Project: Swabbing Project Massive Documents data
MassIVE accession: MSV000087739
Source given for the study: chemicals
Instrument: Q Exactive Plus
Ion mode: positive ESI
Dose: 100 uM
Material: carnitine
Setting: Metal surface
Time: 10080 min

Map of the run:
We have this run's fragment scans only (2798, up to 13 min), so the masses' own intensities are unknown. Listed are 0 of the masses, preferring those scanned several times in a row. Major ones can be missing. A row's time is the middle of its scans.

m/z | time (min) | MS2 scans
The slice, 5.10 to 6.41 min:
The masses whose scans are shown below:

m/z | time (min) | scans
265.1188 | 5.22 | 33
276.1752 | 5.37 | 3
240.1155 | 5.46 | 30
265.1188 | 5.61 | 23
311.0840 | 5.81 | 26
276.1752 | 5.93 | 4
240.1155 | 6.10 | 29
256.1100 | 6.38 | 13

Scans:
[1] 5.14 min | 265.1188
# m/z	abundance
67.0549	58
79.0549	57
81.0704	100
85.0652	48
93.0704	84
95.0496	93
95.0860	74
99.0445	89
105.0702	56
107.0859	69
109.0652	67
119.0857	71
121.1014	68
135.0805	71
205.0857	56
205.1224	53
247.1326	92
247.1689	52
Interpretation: Likely Phenylacetylglutamine, NC(=O)CCC(NC(=O)Cc1ccccc1)C(=O)O (C13H16N2O4, [M+H]+). (p = 0.75). Class: Carboxylic acids and derivatives. This scan alone may not settle the call.
Peaks:
  67.0549 C5H7+ loss of C8H10N2O4
  79.0549 C6H7+ loss of C7H10N2O4
  81.0704 C6H9+ loss of C7H8N2O4
  85.0652 C5H9O+ loss of C8H8N2O3
  93.0704 C7H9+ loss of C6H8N2O4
  95.0496 C6H7O+ loss of C7H10N2O3
  95.0860 C7H11+ loss of C6H6N2O4
  99.0445 C5H7O2+ loss of C8H10N2O2
  105.0702 C8H9+ loss of C5H8N2O4
  107.0859 C8H11+ loss of C5H6N2O4
  109.0652 C7H9O+ loss of C6H8N2O3
  119.0857 C9H11+ loss of C4H6N2O4
  121.1014 C9H13+ loss of C4H4N2O4
  135.0805 C9H11O+ loss of C4H6N2O3
  205.0857 C12H13O3+ loss of CH4N2O
Chance of each structure for C13H16N2O4 [M+H]+:
  Phenylacetylglutamine, NC(=O)CCC(NC(=O)Cc1ccccc1)C(=O)O: 75%
  not listed: 25%

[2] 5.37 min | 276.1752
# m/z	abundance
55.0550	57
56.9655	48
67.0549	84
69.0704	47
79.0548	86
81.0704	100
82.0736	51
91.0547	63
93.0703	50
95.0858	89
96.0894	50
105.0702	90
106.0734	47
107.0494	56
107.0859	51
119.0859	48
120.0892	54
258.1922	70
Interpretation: Tentative composition C20H22N+. This scan alone may not settle the call. (p = 0.86).
Peaks:
  55.0550 C4H7+
  67.0549 C5H7+
  69.0704 C5H9+
  79.0548 C6H7+ loss of C14H15N
  81.0704 C6H9+ loss of C14H13N
  91.0547 C7H7+ loss of C13H15N
  93.0703 C7H9+ loss of C13H13N
  95.0858 C7H11+ loss of C13H11N
  105.0702 C8H9+ loss of C12H13N
  107.0859 C8H11+ loss of C12H11N
  119.0859 C9H11+ loss of C11H11N

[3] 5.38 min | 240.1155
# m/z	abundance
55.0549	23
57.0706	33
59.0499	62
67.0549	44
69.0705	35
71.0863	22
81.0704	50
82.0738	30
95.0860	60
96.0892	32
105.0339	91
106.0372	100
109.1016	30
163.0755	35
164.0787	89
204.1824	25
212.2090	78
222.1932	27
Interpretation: Tentative composition C13H19ClNO+. This scan alone may not settle the call. (p = 0.69).
Peaks:
  55.0549 C4H7+ loss of C9H12ClNO
  57.0706 C4H9+ loss of C9H10ClNO
  59.0499 C3H7O+ loss of C10H12ClN
  67.0549 C5H7+ loss of C8H12ClNO
  69.0705 C5H9+ loss of C8H10ClNO
  71.0863 C5H11+ loss of C8H8ClNO
  81.0704 C6H9+ loss of C7H10ClNO
  95.0860 C7H11+ loss of C6H8ClNO
  105.0339 C7H5O+ loss of C6H14ClN
  109.1016 C8H13+ loss of C5H6ClNO

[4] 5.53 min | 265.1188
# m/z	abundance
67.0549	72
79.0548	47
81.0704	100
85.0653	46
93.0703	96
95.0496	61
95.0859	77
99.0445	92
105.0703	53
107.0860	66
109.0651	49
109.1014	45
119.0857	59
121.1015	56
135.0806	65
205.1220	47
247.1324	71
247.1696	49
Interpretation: Tentative composition C13H17N2O4+. This scan alone may not settle the call. (p = 0.81).
Peaks:
  67.0549 C5H7+ loss of C8H10N2O4
  79.0548 C6H7+ loss of C7H10N2O4
  81.0704 C6H9+ loss of C7H8N2O4
  85.0653 C5H9O+ loss of C8H8N2O3
  93.0703 C7H9+ loss of C6H8N2O4
  95.0496 C6H7O+ loss of C7H10N2O3
  95.0859 C7H11+ loss of C6H6N2O4
  99.0445 C5H7O2+ loss of C8H10N2O2
  105.0703 C8H9+ loss of C5H8N2O4
  107.0860 C8H11+ loss of C5H6N2O4
  109.0651 C7H9O+ loss of C6H8N2O3
  109.1014 C8H13+ loss of C5H4N2O4
  119.0857 C9H11+ loss of C4H6N2O4
  121.1015 C9H13+ loss of C4H4N2O4
  135.0806 C9H11O+ loss of C4H6N2O3
Chance of each structure for C13H16N2O4 [M+H]+:
  Phenylacetylglutamine, NC(=O)CCC(NC(=O)Cc1ccccc1)C(=O)O: 17%
  not listed: 83%

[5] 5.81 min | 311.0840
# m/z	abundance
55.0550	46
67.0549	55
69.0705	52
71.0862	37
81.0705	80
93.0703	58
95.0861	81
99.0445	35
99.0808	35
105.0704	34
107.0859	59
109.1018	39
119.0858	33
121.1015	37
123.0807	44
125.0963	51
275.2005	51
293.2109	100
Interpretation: Fragments with one fitting formula: 119.0858 C9H11+, 109.1018 C8H13+, 107.0859 C8H11+, 105.0704 C8H9+, 95.0861 C7H11+, 93.0703 C7H9+, 81.0705 C6H9+, 71.0862 C5H11+, 69.0705 C5H9+, 67.0549 C5H7+, 55.0550 C4H7+.

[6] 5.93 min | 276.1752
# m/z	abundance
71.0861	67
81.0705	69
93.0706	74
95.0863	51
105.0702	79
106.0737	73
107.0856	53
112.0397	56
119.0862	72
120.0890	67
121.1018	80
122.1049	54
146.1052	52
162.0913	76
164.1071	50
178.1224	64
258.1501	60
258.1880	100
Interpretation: Ion formula C20H22N+; adduct and structure open. This scan alone may not settle the call.

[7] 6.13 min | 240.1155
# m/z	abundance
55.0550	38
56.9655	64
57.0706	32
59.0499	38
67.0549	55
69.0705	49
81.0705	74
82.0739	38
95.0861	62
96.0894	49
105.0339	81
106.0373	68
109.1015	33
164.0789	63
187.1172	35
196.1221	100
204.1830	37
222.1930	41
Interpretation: Fragments with one fitting formula: 109.1015 C8H13+, 95.0861 C7H11+, 81.0705 C6H9+, 69.0705 C5H9+, 67.0549 C5H7+, 59.0499 C3H7O+, 57.0706 C4H9+, 55.0550 C4H7+.

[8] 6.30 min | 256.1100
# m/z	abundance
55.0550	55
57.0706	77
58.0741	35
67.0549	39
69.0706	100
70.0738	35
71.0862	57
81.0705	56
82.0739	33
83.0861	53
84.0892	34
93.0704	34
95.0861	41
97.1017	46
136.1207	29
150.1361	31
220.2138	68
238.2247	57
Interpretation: Tentative composition C13H19ClNO2+. This scan alone may not settle the call. (p = 0.76).
Peaks:
  55.0550 C4H7+
  57.0706 C4H9+ loss of C9H10ClNO2
  67.0549 C5H7+ loss of C8H12ClNO2
  69.0706 C5H9+ loss of C8H10ClNO2
  71.0862 C5H11+ loss of C8H8ClNO2
  81.0705 C6H9+ loss of C7H10ClNO2
  83.0861 C6H11+ loss of C7H8ClNO2
  93.0704 C7H9+ loss of C6H10ClNO2
  95.0861 C7H11+ loss of C6H8ClNO2
  97.1017 C7H13+ loss of C6H6ClNO2

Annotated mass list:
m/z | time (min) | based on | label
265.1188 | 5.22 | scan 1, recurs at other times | likely Phenylacetylglutamine, C13H16N2O4 [M+H]+ (perhaps background, or a peak's tail)
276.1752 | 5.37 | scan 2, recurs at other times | tentatively C20H22N+ (perhaps background, or a peak's tail)
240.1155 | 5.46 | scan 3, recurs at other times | tentatively C13H19ClNO+ (perhaps background, or a peak's tail)
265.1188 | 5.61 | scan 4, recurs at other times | tentatively C13H17N2O4+ (perhaps background, or a peak's tail)
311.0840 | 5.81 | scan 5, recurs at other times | unassigned (perhaps background, or a peak's tail)
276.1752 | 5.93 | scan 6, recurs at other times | probably C20H22N+ (perhaps background, or a peak's tail)
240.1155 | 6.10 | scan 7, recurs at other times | unassigned (perhaps background, or a peak's tail)
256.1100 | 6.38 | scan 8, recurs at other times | tentatively C13H19ClNO2+ (perhaps background, or a peak's tail)